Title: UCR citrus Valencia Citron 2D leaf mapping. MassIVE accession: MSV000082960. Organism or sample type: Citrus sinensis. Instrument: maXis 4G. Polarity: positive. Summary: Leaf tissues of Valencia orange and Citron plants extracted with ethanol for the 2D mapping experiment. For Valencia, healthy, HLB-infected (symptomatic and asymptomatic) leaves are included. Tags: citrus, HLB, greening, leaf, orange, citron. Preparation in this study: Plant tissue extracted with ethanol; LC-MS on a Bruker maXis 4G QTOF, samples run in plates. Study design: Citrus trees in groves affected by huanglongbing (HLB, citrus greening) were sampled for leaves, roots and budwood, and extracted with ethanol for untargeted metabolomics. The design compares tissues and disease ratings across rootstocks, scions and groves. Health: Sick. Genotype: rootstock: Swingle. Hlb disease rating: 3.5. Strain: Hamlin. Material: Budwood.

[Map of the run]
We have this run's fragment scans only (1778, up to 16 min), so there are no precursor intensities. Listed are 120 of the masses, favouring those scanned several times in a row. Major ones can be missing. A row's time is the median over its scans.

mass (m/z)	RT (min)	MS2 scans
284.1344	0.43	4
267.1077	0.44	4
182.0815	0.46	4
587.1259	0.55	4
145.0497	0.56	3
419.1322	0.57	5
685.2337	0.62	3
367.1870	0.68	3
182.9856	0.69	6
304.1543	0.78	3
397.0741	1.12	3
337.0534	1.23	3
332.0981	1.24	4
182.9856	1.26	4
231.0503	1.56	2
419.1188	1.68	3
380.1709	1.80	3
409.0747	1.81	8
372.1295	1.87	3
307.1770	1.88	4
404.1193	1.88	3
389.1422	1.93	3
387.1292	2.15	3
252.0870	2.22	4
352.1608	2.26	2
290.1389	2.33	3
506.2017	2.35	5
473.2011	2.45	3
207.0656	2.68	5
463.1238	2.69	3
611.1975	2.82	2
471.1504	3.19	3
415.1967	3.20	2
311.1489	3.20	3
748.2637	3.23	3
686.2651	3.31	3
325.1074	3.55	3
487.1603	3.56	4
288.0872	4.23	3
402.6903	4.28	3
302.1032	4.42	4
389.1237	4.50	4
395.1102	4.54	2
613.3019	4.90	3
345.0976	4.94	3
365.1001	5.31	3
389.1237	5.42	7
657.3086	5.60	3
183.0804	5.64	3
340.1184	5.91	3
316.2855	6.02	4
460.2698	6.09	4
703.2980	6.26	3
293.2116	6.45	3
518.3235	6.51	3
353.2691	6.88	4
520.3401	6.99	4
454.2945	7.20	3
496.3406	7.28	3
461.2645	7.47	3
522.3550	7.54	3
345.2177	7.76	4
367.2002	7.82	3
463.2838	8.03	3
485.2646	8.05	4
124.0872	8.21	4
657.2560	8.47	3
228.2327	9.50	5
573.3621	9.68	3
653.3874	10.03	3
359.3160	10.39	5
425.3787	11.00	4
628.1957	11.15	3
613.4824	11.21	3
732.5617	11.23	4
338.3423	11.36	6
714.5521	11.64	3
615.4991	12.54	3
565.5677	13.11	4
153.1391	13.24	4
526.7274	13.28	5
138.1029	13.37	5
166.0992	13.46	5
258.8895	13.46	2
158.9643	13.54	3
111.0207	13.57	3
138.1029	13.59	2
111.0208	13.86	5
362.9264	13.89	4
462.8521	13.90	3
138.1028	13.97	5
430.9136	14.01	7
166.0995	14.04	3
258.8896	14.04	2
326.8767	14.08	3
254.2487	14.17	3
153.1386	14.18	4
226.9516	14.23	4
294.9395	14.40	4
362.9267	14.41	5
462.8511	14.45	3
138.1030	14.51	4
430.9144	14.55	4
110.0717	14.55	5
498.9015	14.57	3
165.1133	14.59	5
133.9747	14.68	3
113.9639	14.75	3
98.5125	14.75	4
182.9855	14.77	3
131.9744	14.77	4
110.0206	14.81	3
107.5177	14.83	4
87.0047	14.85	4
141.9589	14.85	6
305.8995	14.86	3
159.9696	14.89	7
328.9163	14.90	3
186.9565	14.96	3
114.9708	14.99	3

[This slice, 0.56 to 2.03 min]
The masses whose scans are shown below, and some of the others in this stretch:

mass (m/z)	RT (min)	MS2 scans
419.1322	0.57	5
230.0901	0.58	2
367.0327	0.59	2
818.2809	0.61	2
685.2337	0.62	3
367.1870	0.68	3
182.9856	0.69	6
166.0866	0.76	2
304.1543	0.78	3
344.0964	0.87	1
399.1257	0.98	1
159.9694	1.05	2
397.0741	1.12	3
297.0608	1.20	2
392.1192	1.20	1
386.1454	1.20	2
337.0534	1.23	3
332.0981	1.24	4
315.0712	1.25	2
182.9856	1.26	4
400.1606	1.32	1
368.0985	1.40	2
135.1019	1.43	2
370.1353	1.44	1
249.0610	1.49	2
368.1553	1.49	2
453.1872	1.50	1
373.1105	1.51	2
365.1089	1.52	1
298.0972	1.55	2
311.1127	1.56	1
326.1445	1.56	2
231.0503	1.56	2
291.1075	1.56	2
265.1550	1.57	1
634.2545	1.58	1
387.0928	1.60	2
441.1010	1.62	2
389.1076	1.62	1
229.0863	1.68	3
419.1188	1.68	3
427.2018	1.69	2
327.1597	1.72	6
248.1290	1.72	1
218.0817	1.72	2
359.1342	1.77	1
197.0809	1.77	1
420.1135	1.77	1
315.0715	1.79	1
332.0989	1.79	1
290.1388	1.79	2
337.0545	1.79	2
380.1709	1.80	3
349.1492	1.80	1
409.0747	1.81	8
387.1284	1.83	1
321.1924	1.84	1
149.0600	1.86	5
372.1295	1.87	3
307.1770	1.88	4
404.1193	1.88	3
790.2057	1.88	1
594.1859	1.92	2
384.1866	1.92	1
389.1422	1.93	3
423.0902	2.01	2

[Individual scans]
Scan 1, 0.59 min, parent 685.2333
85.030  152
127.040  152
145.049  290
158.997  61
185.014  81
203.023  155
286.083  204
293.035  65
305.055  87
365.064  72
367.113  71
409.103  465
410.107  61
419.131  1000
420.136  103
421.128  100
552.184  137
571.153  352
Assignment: Small ions: 85.030 C4H5O2+. Formula candidates: C23H45N2O19S+, score 0.11. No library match.

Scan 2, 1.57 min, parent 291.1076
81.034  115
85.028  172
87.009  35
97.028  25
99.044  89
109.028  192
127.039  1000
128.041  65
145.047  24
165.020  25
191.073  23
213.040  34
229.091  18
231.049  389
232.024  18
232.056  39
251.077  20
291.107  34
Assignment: Ion formula C12H19O8+; adduct and structure open. (p = 1.00). Likely class: Organooxygen compounds.
Assigned peaks: 291.107 precursor; 231.049 C9H11O7+ loss of C3H8O; 127.039 C6H7O3+; 109.028 C6H5O2+; 99.044 C5H7O2+; 85.028 C4H5O2+; 81.034 C5H5O+
Candidates for C12H20O9 [M+H-H2O]+, with the chance of each: CC(C)OC1OC(COC(=O)CC(=O)O)C(O)C(O)C1O (in silico) (0.18); none of these (0.82)

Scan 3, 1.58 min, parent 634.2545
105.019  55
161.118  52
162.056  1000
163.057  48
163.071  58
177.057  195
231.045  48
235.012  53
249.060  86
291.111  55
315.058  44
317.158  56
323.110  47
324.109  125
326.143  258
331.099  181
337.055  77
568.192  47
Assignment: C24H44NO18+; most likely C12H20O9 as [2M+NH4]+. No structure assigned. This ion alone may not settle the call. (p = 0.81).
Assigned peaks: 337.055 C15H13O9+; 326.143 C12H24NO9+; 324.109 C15H18NO7+; 323.110 C16H19O7+; 317.158 C15H25O7+; 249.060 C9H13O8+; 162.056 C9H8NO2+; 161.118 C8H17O3+; 105.019 C3H5O4+

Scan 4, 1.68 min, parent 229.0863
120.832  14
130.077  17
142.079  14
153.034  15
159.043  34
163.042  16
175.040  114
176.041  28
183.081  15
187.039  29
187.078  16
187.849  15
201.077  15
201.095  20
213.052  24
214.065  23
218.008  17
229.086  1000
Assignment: Ion formula C14H13O3+; adduct and structure open. (p = 0.99).
Assigned peaks: 229.086 precursor; 187.039 C11H7O3+ loss of C3H6; 183.081 C13H11O+ loss of CH2O2; 175.040 C10H7O3+ loss of C4H6; 159.043 C10H7O2+ loss of C4H6O
Candidates for C14H12O3 [M+H]+, with the chance of each: Seselin, CC1(C)C=Cc2c(ccc3ccc(=O)oc23)O1 (0.22); 2,2-dimethylpyrano[2,3-b]chromen-5-one, CC1(C)C=Cc2c(oc3ccccc3c2=O)O1 (0.06); 2,3-dimethyl-2H-pyrano[3,2-c]chromen-5-one, CC1=Cc2c(c3ccccc3oc2=O)OC1C (0.05); none of these (0.67)

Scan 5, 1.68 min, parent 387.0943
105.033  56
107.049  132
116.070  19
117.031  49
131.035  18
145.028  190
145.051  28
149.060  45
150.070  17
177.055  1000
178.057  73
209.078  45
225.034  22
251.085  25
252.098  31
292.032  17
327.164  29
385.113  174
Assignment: C16H19O11+; most likely C16H18O11 as [M+H]+. No structure assigned. (p = 0.93).
Assigned peaks: 177.055 C10H9O3+; 149.060 C9H9O2+; 145.028 C9H5O2+; 107.049 C7H7O+; 105.033 C7H5O+

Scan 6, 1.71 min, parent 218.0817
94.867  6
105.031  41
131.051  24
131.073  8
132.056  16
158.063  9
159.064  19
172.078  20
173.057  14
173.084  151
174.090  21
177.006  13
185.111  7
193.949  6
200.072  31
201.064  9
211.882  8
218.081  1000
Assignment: [M+H]+ of C12H11NO3; best candidate, uncertain: 2-(1-methyl-4-oxoquinolin-2-yl)acetic acid, Cn1c(CC(=O)O)cc(=O)c2ccccc21. (p = 0.53). Likely class: Quinolines and derivatives. This scan alone may not settle the call.
Assigned peaks: 218.081 precursor; 200.072 C12H10NO2+ loss of H2O
Candidates for C12H11NO3 [M+H]+, with the chance of each: 2-(1-methyl-4-oxoquinolin-2-yl)acetic acid, Cn1c(CC(=O)O)cc(=O)c2ccccc21 (0.53); 2-(1-methyl-2-oxoquinolin-4-yl)acetic acid, Cn1c(=O)cc(CC(=O)O)c2ccccc21 (0.05); none of these (0.42)

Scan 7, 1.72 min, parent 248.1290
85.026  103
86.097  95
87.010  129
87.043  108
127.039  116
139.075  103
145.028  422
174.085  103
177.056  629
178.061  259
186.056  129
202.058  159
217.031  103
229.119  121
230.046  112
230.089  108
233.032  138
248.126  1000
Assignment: Best ion formula, uncertain: C14H18NO3+.

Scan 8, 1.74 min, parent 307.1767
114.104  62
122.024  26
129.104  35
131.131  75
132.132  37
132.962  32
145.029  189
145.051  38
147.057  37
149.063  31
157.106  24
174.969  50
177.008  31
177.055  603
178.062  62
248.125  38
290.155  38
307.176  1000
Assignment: [M+H]+ of C15H22N4O3; best candidate, uncertain: Feruloyl agmatine, COc1cc(C=CC(=O)NCCCCNC(=N)N)ccc1O. (p = 0.58). Likely class: Cinnamic acids and derivatives.
Assigned peaks: 307.176 precursor; 178.062 C8H8N3O2+; 177.055 C10H9O3+; 145.051 C7H5N4+; 145.029 C9H5O2+; 129.104 C6H13N2O+; 122.024 C6H4NO2+
Candidates for C15H22N4O3 [M+H]+, with the chance of each: Feruloyl agmatine, COc1cc(C=CC(=O)NCCCCNC(=N)N)ccc1O (0.58); none of these (0.42)

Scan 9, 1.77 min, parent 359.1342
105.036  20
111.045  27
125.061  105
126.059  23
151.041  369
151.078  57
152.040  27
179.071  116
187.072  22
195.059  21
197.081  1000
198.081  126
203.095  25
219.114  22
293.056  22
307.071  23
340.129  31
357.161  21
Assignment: C16H23O9+; most likely C16H22O9 as [M+H]+. No structure assigned. This scan alone may not settle the call. (p = 0.80).
Assigned peaks: 197.081 C10H13O4+; 179.071 C10H11O3+; 125.061 C7H9O2+
Candidates, with the chance of each: sweroside, C=CC1C(OC2OC(CO)C(O)C(O)C2O)OC=C2C(=O)OCCC21 as [M+H]+ (0.08); loganic acid, CC1C(O)CC2C(C(=O)O)=COC(OC3OC(CO)C(O)C(O)C3O)C21 as [M+H-H2O]+ (0.03); none of these (0.89)

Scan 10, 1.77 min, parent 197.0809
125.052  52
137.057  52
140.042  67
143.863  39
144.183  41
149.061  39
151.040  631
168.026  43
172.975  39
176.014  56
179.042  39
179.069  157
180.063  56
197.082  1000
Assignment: C10H13O4+; most likely C10H12O4 as [M+H]+. No structure assigned.

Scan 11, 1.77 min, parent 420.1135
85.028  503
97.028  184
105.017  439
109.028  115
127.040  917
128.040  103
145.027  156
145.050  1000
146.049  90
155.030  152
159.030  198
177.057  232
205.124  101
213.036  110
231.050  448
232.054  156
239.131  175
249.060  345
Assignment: Best ion formula, uncertain: C16H22NO12+. (p = 0.80).
Assigned peaks: 249.060 C9H13O8+; 231.050 C9H11O7+; 205.124 C13H17O2+; 145.050 C6H9O4+; 127.040 C6H7O3+; 109.028 C6H5O2+; 97.028 C5H5O2+; 85.028 C4H5O2+

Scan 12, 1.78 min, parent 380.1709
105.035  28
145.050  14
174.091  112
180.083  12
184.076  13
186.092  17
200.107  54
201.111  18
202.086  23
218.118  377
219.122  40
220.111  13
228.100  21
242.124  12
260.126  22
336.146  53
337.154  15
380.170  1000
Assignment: C19H26NO7+; most likely C19H25NO7 as [M+H]+. No structure assigned. (p = 0.94).
Assigned peaks: 380.170 precursor; 336.146 C17H22NO6+ loss of C2H4O; 228.100 C14H14NO2+; 218.118 C13H16NO2+; 202.086 C12H12NO2+; 200.107 C13H14NO+; 186.092 C12H12NO+; 174.091 C11H12NO+

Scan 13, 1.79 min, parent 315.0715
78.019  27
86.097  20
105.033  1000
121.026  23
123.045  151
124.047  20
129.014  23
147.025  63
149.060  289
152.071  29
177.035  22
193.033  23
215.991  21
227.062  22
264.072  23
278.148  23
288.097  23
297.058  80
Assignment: [M+H]+ of C13H14O9; best candidate, uncertain: 2-benzoyloxy-3,4,5-trihydroxyhexanedioic acid, O=C(OC(C(=O)O)C(O)C(O)C(O)C(=O)O)c1ccccc1. (p = 0.61).
Assigned peaks: 297.058 C13H13O8+ loss of H2O; 149.060 C9H9O2+; 123.045 C7H7O2+; 105.033 C7H5O+
Candidates for C13H14O9 [M+H]+, with the chance of each: 2-benzoyloxy-3,4,5-trihydroxyhexanedioic acid, O=C(OC(C(=O)O)C(O)C(O)C(O)C(=O)O)c1ccccc1 (0.61); none of these (0.39)

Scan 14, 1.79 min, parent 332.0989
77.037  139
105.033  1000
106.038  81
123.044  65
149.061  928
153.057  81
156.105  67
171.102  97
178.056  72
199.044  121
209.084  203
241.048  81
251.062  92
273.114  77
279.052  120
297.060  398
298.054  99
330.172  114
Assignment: Elutes with scan 13, and together they fit one molecule, C13H14O9, as [M+H]+ there and [M+NH4]+ here. That would make the ion C13H18NO9+.
Assigned peaks: 298.054 C12H12NO8+; 297.060 C13H13O8+ loss of H2O + NH3; 279.052 C13H11O7+ loss of 2 H2O + NH3; 199.044 C5H11O8+; 171.102 C9H15O3+; 149.061 C9H9O2+; 123.044 C7H7O2+; 105.033 C7H5O+; 77.037 C6H5+
Candidates for C13H14O9 [M+NH4]+, with the chance of each: 2-benzoyloxy-3,4,5-trihydroxyhexanedioic acid, O=C(OC(C(=O)O)C(O)C(O)C(O)C(=O)O)c1ccccc1 (0.40); O=C(OC(C(O)C(=O)O)C(O)C(O)C(=O)O)c1ccccc1 (in silico) (0.03); none of these (0.57)

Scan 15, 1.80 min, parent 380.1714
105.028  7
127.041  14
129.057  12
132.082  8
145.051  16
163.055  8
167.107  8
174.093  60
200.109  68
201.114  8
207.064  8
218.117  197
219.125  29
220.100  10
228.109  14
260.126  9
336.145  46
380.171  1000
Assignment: C19H26NO7+; most likely C19H25NO7 as [M+H]+. No structure assigned. (p = 0.94).
Assigned peaks: 380.171 precursor; 336.145 C17H22NO6+ loss of C2H4O; 260.126 C15H18NO3+; 228.109 C7H18NO7+; 218.117 C13H16NO2+; 132.082 C9H10N+

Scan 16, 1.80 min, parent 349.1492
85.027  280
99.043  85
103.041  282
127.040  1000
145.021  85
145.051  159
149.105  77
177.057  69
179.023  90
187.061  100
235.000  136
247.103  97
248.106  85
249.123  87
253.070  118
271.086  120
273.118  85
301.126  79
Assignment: Best ion formula, uncertain: C15H25O9+. This ion alone may not settle the call. (p = 0.60).
Assigned peaks: 301.126 C14H21O7+ loss of CH4O2; 273.118 C9H21O9+ loss of C6H4; 253.070 C12H13O6+; 187.061 C8H11O5+; 127.040 C6H7O3+; 99.043 C5H7O2+; 85.027 C4H5O2+

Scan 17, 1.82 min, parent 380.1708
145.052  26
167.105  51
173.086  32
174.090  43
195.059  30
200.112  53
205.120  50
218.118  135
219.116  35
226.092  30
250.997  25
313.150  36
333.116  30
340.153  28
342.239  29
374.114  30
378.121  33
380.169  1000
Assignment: Best ion formula, uncertain: C19H26NO7+. This scan alone may not settle the call.

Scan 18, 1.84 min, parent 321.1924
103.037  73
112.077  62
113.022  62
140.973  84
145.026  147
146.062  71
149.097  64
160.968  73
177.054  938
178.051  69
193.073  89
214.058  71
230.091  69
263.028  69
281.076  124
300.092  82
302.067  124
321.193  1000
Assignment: Best ion formula, uncertain: C16H25N4O3+. (p = 0.58).
Assigned peaks: 321.193 precursor; 193.073 C8H9N4O2+; 177.054 C10H9O3+; 149.097 C10H13O+

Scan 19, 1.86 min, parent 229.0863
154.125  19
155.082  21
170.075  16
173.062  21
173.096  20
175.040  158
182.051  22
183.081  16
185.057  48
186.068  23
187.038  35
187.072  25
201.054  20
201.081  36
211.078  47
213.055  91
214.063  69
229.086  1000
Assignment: C14H13O3+; most likely C14H12O3 as [M+H]+. No structure assigned. (p = 0.90).
Assigned peaks: 229.086 precursor; 213.055 C13H9O3+ loss of CH4; 201.054 C12H9O3+ loss of C2H4; 187.038 C11H7O3+ loss of C3H6; 183.081 C13H11O+ loss of CH2O2; 175.040 C10H7O3+ loss of C4H6; 173.096 C12H13O+ loss of C2O2
Candidates for C14H12O3 [M+H]+, with the chance of each: Seselin, CC1(C)C=Cc2c(ccc3ccc(=O)oc23)O1 (0.18); Xanthyletin, CC1(C)C=Cc2cc3ccc(=O)oc3cc2O1 (0.11); none of these (0.71)

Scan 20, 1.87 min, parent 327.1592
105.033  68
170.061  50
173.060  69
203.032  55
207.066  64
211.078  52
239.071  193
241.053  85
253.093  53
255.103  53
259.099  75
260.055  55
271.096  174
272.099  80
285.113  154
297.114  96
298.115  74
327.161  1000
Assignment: Best ion formula, uncertain: C20H23O4+.

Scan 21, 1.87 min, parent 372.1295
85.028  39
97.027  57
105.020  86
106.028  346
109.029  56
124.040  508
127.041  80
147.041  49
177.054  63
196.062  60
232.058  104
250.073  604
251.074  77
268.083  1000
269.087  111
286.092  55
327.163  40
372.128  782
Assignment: C16H22NO9+; most likely C16H21NO9 as [M+H]+. No structure assigned. (p = 0.97).
Assigned peaks: 372.128 precursor; 286.092 C12H16NO7+ loss of C4H6O2; 268.083 C12H14NO6+; 250.073 C12H12NO5+; 177.054 C10H9O3+; 124.040 C6H6NO2+; 109.029 C6H5O2+; 106.028 C6H4NO+
Candidates for C16H21NO9 [M+H]+, with the chance of each: CC(C)(OC1OC(COC(=O)c2cccnc2)C(O)C(O)C1O)C(=O)O (in silico) (0.13); none of these (0.87)

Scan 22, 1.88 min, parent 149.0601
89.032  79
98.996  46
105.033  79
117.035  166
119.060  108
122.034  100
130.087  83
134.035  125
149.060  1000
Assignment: Best ion formula, uncertain: C9H9O2+. May be an in-source fragment.

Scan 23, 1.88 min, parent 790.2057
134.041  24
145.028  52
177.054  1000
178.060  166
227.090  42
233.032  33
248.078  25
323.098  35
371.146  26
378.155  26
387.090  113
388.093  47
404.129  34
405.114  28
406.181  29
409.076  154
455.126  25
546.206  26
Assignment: Likely O-Feruloylgalactaric acid, COc1cc(C=CC(=O)OC(C(=O)O)C(O)C(O)C(O)C(=O)O)ccc1O or a close isomer (C16H18O11, [2M+NH4]+). This ion alone may not settle the call. (p = 0.75).
Assigned peaks: 409.076 C18H17O11+; 387.090 C16H19O11+; 227.090 C11H15O5+; 177.054 C10H9O3+; 145.028 C9H5O2+

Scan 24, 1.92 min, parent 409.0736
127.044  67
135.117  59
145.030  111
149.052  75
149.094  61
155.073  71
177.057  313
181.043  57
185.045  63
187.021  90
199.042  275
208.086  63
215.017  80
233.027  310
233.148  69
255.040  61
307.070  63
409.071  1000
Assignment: Comes out with scan 23, and the two masses fit one molecule, C16H18O11, as [2M+NH4]+ there and [M+Na]+ here. The ion is then C16H18NaO11+.

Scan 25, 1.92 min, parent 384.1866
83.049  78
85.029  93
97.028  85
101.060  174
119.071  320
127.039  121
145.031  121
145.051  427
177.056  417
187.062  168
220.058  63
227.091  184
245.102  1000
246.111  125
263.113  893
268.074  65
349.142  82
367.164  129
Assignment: C15H30NO10+; most likely C15H26O10 as [M+NH4]+. No structure assigned. (p = 0.95). Likely class: Saccharolipids.
Assigned peaks: 263.113 C11H19O7+; 177.056 C10H9O3+; 145.051 C6H9O4+; 127.039 C6H7O3+; 119.071 C5H11O3+; 101.060 C5H9O2+; 97.028 C5H5O2+; 85.029 C4H5O2+; 83.049 C5H7O+

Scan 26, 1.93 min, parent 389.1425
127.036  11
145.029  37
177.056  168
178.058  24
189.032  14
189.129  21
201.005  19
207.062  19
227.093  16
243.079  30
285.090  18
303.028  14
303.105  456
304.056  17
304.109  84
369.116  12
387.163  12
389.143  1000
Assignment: Appears at about the same time as scan 25, and the two masses fit one molecule, C15H26O10, as [M+NH4]+ there and [M+Na]+ here. That would make the ion C15H26NaO10+.
Assigned peaks: 389.143 precursor; 207.062 C9H12NaO4+; 201.005 C7H5O7+; 145.029 C9H5O2+

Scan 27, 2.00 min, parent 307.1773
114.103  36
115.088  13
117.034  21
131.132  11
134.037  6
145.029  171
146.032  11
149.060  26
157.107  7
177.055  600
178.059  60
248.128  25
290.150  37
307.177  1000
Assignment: [M+H]+ of Feruloyl agmatine (C15H22N4O3); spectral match. COc1cc(C=CC(=O)NCCCCN=C(N)N)ccc1O. Belongs to Phenylpropanoids and polyketides > Cinnamic acids and derivatives.
Assigned peaks: 307.177 precursor; 290.150 C15H20N3O3+ loss of NH3; 248.128 C14H18NO3+ from *CCCCNC(=O)C=Cc1ccc(O)c(OC)c1; 177.055 C10H9O3+ feruloyl acylium; 149.060 C9H9O2+ from *C=Cc1ccc(O)c(OC)c1; 145.029 C9H5O2+; 117.034 C8H5O+; 115.088 C5H11N2O+; 114.103 C5H12N3+ from *CCCCN=C(N)N

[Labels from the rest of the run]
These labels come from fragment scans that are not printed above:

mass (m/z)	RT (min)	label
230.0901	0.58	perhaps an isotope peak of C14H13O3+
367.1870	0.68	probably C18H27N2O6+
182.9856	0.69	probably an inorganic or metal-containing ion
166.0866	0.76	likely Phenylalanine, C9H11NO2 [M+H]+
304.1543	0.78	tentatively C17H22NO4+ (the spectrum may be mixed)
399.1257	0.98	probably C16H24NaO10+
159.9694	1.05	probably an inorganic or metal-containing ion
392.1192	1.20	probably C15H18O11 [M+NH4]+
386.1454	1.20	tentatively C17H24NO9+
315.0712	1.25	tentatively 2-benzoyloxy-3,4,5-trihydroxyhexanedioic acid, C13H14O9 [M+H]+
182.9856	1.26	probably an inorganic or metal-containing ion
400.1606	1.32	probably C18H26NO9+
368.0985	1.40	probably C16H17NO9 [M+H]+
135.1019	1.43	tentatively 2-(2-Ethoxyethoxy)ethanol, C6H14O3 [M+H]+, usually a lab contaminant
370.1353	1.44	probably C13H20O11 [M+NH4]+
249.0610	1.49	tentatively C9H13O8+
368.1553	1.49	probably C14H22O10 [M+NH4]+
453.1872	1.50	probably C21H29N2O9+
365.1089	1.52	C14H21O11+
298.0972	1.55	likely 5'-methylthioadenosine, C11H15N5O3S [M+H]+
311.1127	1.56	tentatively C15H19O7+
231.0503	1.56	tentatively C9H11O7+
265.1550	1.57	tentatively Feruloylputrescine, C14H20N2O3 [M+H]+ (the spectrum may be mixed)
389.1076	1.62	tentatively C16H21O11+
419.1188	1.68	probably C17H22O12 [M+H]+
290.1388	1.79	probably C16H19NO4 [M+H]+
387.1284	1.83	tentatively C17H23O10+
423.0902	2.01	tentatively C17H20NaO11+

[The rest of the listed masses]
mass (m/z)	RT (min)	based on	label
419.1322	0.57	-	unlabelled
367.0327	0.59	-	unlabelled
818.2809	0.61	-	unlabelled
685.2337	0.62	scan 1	unlabelled
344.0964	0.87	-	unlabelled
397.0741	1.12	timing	probably [M+Na]+ of the molecule that gives 392.1192 (C15H18O11)
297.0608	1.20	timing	probably [M+H-H2O]+ of the molecule that gives 315.0712 (C13H14O9)
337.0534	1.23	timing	probably [M+Na]+ of the molecule that gives 315.0712 (C13H14O9)
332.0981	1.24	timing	probably [M+NH4]+ of the molecule that gives 315.0712 (C13H14O9)
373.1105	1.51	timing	probably [M+Na]+ of the molecule that gives 368.1553 (C14H22O10)
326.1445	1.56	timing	probably [M+NH4]+ of the molecule that gives 634.2545 (C12H20O9)
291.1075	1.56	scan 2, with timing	probably [M+H-H2O]+ of the molecule that gives 634.2545 (C12H20O9)
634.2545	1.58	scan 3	probably C12H20O9 [2M+NH4]+
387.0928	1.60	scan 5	probably C16H18O11 [M+H]+
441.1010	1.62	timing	probably [M+Na]+ of the molecule that gives 419.1188 (C17H22O12)
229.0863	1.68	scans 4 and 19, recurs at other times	probably C14H12O3 [M+H]+ (perhaps background, or a peak's tail)
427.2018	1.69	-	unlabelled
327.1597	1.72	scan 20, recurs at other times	tentatively C20H23O4+ (perhaps background, or a peak's tail)
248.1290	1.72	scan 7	tentatively C14H18NO3+
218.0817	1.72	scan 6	tentatively 2-(1-methyl-4-oxoquinolin-2-yl)acetic acid, C12H11NO3 [M+H]+
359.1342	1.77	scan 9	probably C16H22O9 [M+H]+
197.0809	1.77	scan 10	probably C10H12O4 [M+H]+
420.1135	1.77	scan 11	tentatively C16H22NO12+
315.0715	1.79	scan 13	tentatively 2-benzoyloxy-3,4,5-trihydroxyhexanedioic acid, C13H14O9 [M+H]+
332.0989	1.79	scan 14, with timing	probably [M+NH4]+ of the molecule that gives 315.0715 (C13H14O9)
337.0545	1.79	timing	probably [M+Na]+ of the molecule that gives 315.0715 (C13H14O9)
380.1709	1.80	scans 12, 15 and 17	probably C19H25NO7 [M+H]+
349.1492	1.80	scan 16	tentatively C15H25O9+
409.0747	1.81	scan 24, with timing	probably [M+Na]+ of the molecule that gives 790.2057 (likely O-Feruloylgalactaric acid or an isomer)
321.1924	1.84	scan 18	tentatively C16H25N4O3+
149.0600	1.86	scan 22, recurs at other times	tentatively C9H9O2+ (perhaps background, or a peak's tail)
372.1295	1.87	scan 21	probably C16H21NO9 [M+H]+
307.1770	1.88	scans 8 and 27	putatively Feruloyl agmatine, C15H22N4O3 [M+H]+
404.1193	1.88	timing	probably [M+NH4]+ of the molecule that gives 790.2057 (likely O-Feruloylgalactaric acid or an isomer)
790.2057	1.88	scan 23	likely O-Feruloylgalactaric acid or an isomer, C16H18O11 [2M+NH4]+
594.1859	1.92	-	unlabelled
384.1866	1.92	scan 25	probably C15H26O10 [M+NH4]+
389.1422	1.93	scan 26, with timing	probably [M+Na]+ of the molecule that gives 384.1866 (C15H26O10)

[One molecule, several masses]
- At 1.20 min, 2 masses probably come from one molecule, C15H18O11: 392.1192 [M+NH4]+ and 397.0741 [M+Na]+.
- At 1.25 min, 4 masses probably come from one molecule, tentatively 2-benzoyloxy-3,4,5-trihydroxyhexanedioic acid (C13H14O9): 315.0712 [M+H]+, 337.0534 [M+Na]+, 332.0981 [M+NH4]+ and 297.0608 [M+H-H2O]+.
- At 1.49 min, 2 masses probably come from one molecule, C14H22O10: 368.1553 [M+NH4]+ and 373.1105 [M+Na]+.
- At 1.58 min, 3 masses probably come from one molecule, C12H20O9: 634.2545 [2M+NH4]+, 326.1445 [M+NH4]+ and 291.1075 [M+H-H2O]+.
- At 1.68 min, 2 masses probably come from one molecule, C17H22O12: 419.1188 [M+H]+ and 441.1010 [M+Na]+.
- At 1.79 min, 3 masses probably come from one molecule, tentatively 2-benzoyloxy-3,4,5-trihydroxyhexanedioic acid (C13H14O9): 315.0715 [M+H]+, 337.0545 [M+Na]+ and 332.0989 [M+NH4]+.
- At 1.88 min, 3 masses probably come from one molecule, likely O-Feruloylgalactaric acid or an isomer (C16H18O11): 790.2057 [2M+NH4]+, 409.0747 [M+Na]+ and 404.1193 [M+NH4]+.
- At 1.92 min, 2 masses probably come from one molecule, C15H26O10: 384.1866 [M+NH4]+ and 389.1422 [M+Na]+.